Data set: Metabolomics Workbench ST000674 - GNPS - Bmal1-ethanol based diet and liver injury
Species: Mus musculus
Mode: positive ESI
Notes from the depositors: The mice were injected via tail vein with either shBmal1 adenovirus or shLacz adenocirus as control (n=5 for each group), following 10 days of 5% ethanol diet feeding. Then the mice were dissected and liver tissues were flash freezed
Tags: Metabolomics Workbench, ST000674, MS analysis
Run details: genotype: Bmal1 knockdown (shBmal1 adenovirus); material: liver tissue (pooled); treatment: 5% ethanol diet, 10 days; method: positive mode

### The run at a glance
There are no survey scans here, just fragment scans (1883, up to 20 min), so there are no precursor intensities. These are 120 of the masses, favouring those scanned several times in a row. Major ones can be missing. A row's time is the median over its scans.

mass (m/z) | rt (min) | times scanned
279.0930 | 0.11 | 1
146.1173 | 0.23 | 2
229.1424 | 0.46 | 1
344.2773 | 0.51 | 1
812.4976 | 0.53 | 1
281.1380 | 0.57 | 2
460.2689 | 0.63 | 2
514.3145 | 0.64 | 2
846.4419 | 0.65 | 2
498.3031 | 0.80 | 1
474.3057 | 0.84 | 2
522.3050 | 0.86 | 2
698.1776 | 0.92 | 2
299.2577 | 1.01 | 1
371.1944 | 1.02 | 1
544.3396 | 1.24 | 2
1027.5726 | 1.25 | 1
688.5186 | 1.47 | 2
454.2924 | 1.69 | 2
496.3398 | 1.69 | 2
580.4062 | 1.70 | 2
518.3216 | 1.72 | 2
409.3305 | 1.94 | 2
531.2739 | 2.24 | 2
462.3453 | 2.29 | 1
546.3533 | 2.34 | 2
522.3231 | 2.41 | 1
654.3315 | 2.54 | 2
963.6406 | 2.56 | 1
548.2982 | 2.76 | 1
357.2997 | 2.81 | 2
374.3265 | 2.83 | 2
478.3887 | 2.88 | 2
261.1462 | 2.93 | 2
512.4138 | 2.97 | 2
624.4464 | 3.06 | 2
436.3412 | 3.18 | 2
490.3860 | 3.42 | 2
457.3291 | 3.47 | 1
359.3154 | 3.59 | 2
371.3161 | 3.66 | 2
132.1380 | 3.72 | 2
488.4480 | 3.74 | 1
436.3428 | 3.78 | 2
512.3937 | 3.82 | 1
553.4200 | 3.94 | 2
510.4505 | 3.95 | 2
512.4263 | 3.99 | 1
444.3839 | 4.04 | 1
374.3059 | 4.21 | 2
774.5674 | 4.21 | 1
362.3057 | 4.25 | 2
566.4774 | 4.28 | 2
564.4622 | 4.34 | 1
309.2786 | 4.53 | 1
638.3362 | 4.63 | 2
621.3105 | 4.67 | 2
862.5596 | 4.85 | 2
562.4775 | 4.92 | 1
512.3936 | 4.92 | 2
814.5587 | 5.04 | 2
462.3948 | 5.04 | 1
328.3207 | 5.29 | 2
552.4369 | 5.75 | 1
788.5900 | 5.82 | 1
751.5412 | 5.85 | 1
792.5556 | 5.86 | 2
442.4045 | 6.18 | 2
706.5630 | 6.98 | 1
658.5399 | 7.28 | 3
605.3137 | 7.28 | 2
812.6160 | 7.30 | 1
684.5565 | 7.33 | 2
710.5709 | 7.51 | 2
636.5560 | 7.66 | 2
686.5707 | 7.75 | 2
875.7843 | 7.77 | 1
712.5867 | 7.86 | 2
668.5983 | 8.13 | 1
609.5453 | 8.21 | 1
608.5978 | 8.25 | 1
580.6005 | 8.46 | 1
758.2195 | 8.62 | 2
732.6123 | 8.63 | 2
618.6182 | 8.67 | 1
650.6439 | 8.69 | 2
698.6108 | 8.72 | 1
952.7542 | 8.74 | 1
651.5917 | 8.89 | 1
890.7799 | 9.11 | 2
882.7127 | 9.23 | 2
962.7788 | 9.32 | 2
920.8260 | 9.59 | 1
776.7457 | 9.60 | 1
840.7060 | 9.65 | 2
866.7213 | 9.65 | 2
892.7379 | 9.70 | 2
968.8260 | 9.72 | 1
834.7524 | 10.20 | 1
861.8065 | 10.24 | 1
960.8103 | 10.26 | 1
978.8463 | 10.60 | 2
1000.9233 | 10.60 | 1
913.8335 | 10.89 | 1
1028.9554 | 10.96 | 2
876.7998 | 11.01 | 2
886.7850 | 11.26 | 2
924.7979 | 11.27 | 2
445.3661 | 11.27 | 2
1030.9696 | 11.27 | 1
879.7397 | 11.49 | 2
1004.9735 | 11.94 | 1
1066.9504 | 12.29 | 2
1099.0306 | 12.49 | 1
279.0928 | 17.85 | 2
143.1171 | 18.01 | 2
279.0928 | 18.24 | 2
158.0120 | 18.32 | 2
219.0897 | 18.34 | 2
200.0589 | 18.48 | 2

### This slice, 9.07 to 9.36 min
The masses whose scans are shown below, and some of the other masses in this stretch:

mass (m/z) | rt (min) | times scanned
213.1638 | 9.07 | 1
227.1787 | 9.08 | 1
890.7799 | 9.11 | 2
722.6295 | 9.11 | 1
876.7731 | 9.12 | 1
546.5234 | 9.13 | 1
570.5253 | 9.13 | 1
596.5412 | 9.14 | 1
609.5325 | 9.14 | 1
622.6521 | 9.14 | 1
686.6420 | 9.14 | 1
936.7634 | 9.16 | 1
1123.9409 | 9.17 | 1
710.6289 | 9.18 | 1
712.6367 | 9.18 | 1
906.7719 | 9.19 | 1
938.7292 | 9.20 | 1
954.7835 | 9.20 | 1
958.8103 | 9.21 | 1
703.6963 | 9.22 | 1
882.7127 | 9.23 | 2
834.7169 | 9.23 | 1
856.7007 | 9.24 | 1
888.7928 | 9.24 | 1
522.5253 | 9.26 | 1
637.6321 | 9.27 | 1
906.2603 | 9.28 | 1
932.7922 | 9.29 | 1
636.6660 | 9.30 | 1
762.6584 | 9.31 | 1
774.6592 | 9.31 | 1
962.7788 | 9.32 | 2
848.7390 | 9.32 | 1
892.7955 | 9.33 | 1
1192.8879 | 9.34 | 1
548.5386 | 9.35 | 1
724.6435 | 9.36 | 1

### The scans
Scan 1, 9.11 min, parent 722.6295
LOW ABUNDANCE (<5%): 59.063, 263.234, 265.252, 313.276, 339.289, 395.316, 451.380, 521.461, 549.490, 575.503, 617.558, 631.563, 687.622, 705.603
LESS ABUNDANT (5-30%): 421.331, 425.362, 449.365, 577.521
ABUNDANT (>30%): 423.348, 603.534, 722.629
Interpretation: [M+NH4]+ of TG 41:2, C44H80O6 (rule-based lipid annotation). Only the total of carbons and double bonds is known.
Peaks: 722.629 C44H84NO6+ precursor; 705.603 C44H81O6+ loss of NH3; 631.563 C41H75O4+ loss of C3H9NO2; 603.534 C39H71O4+; 577.521 C37H69O4+; 575.503 C37H67O4+; 549.490 C35H65O4+; 449.365 C28H49O4+; 425.362 C26H49O4+; 423.348 C26H47O4+; 421.331 C26H45O4+; 395.316 C24H43O4+

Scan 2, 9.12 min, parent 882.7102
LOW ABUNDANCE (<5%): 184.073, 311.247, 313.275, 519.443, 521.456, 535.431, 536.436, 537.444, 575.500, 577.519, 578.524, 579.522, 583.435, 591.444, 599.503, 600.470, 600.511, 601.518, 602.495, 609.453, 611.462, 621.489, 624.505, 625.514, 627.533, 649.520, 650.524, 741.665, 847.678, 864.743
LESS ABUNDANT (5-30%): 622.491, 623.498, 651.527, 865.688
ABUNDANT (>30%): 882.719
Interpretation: Best ion formula, uncertain: C53H97NNaO7+. Another ion of the same compound would help confirm this. (p = 0.73).
Peaks: 882.719 C53H97NNaO7+ precursor; 865.688 C53H94NaO7+ loss of NH3; 650.524 C41H71NaO4+•; 625.514 C39H70NaO4+; 623.498 C39H68NaO4+; 622.491 C39H67NaO4+•

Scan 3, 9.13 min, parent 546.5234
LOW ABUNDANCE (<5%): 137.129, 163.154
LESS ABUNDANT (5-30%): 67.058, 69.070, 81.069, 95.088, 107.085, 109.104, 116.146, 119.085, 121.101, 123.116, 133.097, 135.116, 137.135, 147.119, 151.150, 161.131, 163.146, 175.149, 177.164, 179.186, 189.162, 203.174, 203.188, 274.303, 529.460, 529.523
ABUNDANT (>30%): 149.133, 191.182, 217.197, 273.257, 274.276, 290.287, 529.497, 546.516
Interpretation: Neutral losses: NH3 to 529.497. Formula candidates: C36H68NO2+, score 0.84. Under C36H68NO2+: assigned ions: 529.497 C36H65O2+, 273.257 C20H33+, 177.164 C13H21+, 175.149 C13H19+, 149.133 C11H17+, 135.116 C10H15+, 123.116 C9H15+, 121.101 C9H13+, 119.085 C9H11+, 107.085 C8H11+, 81.069 C6H9+, 69.070 C5H9+.

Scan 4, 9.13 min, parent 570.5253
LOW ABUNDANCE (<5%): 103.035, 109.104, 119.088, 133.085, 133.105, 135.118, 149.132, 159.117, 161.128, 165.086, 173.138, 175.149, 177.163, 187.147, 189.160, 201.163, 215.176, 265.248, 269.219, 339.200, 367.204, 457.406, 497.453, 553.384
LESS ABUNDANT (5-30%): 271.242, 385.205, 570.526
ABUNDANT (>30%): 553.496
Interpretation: Composition C38H68NO2+; not identified further. (p = 0.97).
Peaks: 570.526 C38H68NO2+ precursor; 553.496 C38H65O2+ loss of NH3; 271.242 C20H31+; 175.149 C13H19+

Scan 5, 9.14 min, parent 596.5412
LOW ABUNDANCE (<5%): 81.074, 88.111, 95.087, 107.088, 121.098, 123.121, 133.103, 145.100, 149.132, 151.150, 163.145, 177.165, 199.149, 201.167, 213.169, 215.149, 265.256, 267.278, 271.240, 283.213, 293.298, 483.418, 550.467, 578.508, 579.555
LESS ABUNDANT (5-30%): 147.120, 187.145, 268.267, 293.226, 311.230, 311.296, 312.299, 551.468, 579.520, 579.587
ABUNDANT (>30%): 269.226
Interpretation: Formula candidates: C40H70NO2+, score 0.42.

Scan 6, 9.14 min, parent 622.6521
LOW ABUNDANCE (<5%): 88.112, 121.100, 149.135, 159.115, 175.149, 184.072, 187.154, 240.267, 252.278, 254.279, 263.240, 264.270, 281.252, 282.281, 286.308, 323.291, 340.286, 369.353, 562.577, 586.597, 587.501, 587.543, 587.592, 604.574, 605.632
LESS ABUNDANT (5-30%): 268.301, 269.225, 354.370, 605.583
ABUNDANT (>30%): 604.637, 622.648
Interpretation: Ion C41H84NO2+, likely [M+H]+ of C41H83NO2; structure open. A better scan would help confirm this. (p = 0.74).
Structure candidates for C41H83NO2 [M+H]+, most likely first: CCCCCCCCCCCCCCCCCCCCCCC(=O)NC(C)C(O)CCCCCCCCCCCCCCC (in silico) 0.13; none of these 0.87
Peaks: 622.648 C41H84NO2+ precursor; 604.637 C41H82NO+ loss of H2O; 282.281 C18H36NO+; 268.301 C18H38N+; 264.270 C18H34N+

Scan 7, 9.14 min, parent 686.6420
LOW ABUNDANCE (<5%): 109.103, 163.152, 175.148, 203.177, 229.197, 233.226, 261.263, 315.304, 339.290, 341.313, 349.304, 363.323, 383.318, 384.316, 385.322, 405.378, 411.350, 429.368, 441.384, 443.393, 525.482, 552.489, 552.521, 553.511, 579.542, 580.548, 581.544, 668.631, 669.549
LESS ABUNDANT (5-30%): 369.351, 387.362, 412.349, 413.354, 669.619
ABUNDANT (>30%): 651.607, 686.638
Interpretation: Likely the lipid Cer 43:1;O2 (C43H85NO3, [M+Na]+). Another ion of the same compound would help confirm this. (p = 0.77).
Peaks: 686.638 C43H85NNaO3+ precursor; 669.619 C43H82NaO3+ loss of NH3; 668.631 C43H83NNaO2+ loss of H2O

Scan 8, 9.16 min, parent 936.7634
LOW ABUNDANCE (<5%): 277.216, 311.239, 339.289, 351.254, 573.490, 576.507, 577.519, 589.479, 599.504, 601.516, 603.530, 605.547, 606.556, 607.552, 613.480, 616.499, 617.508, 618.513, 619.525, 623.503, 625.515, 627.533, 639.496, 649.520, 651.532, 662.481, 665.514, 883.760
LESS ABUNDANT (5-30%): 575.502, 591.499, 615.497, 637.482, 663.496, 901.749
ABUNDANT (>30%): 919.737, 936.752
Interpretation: Best ion formula, uncertain: C59H102NO7+. (p = 0.71).
Peaks: 919.737 C59H99O7+ loss of NH3; 901.749 C59H99NO5+•; 663.496 C43H67O5+; 649.520 C43H69O4+; 639.496 C41H67O5+; 637.482 C41H65O5+; 623.503 C41H67O4+; 615.497 C39H67O5+; 601.516 C39H69O4+; 599.504 C39H67O4+; 591.499 C37H67O5+; 577.519 C37H69O4+; 575.502 C37H67O4+; 277.216 C18H29O2+

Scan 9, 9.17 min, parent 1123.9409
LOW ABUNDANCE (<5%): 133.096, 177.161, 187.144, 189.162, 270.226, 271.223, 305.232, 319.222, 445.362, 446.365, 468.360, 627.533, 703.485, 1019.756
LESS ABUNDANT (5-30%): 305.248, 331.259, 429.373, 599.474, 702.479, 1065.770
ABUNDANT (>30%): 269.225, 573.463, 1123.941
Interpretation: [2M+Na]+ of C38H62O2; a weak lead is VAE 18:1, CCCCCCCCC=CCCCCCCCC(=O)OCC=C(C)C=CC=C(C)C=CC1=C(C)CCCC1(C)C or something close to it. Another ion of the same compound would help confirm this. (p = 0.50).
Peaks: 1123.941 C76H124NaO4+ precursor; 331.259 C20H36NaO2+; 305.248 C20H33O2+

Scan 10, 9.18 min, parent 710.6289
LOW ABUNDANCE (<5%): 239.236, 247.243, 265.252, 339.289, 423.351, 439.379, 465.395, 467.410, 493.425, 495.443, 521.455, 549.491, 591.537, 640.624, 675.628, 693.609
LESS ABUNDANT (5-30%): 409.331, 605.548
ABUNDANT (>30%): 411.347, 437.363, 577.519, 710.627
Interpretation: triacylglycerol; TG 40:1; C43H80O6; [M+NH4]+.
Peaks: 710.627 C43H84NO6+ precursor; 605.548 C39H73O4+; 577.519 C37H69O4+; 437.363 C27H49O4+; 411.347 C25H47O4+; 409.331 C25H45O4+

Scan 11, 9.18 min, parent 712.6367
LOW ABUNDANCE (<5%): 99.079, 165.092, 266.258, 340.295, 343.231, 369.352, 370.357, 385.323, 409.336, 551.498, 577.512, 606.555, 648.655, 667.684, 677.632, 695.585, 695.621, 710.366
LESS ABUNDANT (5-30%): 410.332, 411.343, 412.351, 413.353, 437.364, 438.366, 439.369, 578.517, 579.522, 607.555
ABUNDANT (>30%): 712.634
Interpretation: Best ion formula, uncertain: C43H84NO6+. The selected precursor is its M+2 isotope peak.

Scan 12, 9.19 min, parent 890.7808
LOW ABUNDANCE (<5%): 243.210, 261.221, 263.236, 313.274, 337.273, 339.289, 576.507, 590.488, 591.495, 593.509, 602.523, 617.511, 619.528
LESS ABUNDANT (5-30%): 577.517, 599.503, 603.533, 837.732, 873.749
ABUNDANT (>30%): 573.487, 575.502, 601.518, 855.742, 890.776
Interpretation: Ion C55H104NO7+, likely [M+NH4]+ of C55H100O7; structure open. (p = 0.97). Likely class: Glycerolipids.
Peaks: 890.776 C55H104NO7+ precursor; 855.742 C55H99O6+ loss of H2O + NH3; 837.732 C55H97O5+ loss of 2 H2O + NH3; 603.533 C39H71O4+; 601.518 C39H69O4+; 591.495 C37H67O5+; 577.517 C37H69O4+; 575.502 C37H67O4+; 573.487 C37H65O4+; 261.221 C18H29O+

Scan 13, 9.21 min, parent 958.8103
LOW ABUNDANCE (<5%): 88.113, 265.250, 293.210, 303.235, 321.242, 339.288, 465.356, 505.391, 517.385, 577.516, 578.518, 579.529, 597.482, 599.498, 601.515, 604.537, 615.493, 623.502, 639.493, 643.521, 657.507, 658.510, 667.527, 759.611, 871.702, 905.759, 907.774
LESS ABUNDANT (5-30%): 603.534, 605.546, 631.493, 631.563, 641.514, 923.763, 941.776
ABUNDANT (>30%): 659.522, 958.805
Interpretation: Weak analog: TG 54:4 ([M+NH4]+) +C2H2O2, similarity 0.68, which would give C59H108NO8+.

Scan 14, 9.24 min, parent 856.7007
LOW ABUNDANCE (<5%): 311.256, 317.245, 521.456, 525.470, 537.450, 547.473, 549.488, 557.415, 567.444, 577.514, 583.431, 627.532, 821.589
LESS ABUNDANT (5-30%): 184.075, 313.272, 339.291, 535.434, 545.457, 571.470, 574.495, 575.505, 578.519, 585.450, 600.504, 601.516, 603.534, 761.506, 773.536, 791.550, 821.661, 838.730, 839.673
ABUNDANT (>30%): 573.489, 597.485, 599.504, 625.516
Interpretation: Best ion formula, uncertain: C51H95NNaO7+. Another ion of the same compound would help confirm this. (p = 0.78).
Peaks: 839.673 C51H92NaO7+ loss of NH3; 625.516 C39H70NaO4+; 601.516 C37H70NaO4+; 597.485 C37H66NaO4+; 585.450 C35H62NaO5+; 577.514 C35H70NaO4+; 557.415 C33H58NaO5+; 547.473 C35H63O4+; 339.291 C21H39O3+; 313.272 C19H37O3+; 184.075 C12H10NO+

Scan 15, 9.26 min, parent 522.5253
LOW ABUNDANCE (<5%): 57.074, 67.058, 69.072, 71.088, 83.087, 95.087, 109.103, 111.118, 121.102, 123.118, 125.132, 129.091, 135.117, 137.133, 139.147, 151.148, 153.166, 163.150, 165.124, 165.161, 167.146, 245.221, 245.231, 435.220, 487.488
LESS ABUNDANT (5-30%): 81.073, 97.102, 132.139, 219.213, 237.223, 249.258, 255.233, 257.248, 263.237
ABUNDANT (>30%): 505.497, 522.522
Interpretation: Ion C34H68NO2+, likely [M+NH4]+ of C34H64O2; structure open. (p = 0.75). Likely class: Fatty Acyls.
Structure candidates for C34H64O2 [M+NH4]+, most likely first: Palmityl linoleate, CCCCCC=CCC=CCCCCCCCC(=O)OCCCCCCCCCCCCCCCC 0.05; Linoleyl palmitate, CCCCCC=CCC=CCCCCCCCCOC(=O)CCCCCCCCCCCCCCC 0.04; none of these 0.91
Peaks: 522.522 C34H68NO2+ precursor; 505.497 C34H65O2+ loss of NH3; 487.488 C34H63O+ loss of H2O + NH3; 263.237 C18H31O+; 257.248 C16H33O2+; 255.233 C16H31O2+; 249.258 C18H33+; 151.148 C11H19+; 137.133 C10H17+; 125.132 C9H17+; 97.102 C7H13+

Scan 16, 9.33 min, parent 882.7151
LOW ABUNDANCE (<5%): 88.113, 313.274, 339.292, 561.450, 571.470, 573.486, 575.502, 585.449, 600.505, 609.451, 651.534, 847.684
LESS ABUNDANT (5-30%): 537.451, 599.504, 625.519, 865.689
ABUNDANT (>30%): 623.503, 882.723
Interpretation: Ion C55H96NO7+, likely [M+NH4]+ of C55H92O7; structure open. (p = 0.82).
Peaks: 882.723 C55H96NO7+ precursor; 865.689 C55H93O7+ loss of NH3; 625.519 C41H69O4+; 623.503 C41H67O4+; 599.504 C39H67O4+; 537.451 C33H61O5+

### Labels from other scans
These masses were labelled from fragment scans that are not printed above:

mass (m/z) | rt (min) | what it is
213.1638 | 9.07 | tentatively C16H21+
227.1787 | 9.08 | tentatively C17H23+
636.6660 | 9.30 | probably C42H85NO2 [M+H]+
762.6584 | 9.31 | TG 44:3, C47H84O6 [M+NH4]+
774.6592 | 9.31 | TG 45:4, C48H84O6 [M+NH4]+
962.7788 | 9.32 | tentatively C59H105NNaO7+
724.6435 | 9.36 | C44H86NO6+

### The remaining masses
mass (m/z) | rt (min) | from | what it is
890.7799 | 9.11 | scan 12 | probably C55H100O7 [M+NH4]+
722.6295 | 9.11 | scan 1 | TG 41:2, C44H80O6 [M+NH4]+
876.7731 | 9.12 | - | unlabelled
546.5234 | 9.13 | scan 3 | unlabelled
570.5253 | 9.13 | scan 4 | C38H68NO2+
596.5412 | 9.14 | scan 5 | unlabelled
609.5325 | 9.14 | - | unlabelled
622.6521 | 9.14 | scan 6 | probably C41H83NO2 [M+H]+
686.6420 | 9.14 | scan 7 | likely Cer 43:1;O2, C43H85NO3 [M+Na]+
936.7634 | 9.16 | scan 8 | tentatively C59H102NO7+
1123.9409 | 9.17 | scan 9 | tentatively VAE 18:1 or an isomer, C38H62O2 [2M+Na]+
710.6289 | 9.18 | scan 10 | TG 40:1, C43H80O6 [M+NH4]+
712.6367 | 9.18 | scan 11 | perhaps an isotope peak of C43H84NO6+
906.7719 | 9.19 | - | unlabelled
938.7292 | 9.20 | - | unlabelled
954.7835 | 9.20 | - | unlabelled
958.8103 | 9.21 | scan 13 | unlabelled
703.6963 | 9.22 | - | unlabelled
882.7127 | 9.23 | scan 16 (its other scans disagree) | probably C55H92O7 [M+NH4]+
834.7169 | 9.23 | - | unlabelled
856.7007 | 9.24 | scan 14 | tentatively C51H95NNaO7+
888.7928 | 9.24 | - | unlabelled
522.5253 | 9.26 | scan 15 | probably C34H64O2 [M+NH4]+
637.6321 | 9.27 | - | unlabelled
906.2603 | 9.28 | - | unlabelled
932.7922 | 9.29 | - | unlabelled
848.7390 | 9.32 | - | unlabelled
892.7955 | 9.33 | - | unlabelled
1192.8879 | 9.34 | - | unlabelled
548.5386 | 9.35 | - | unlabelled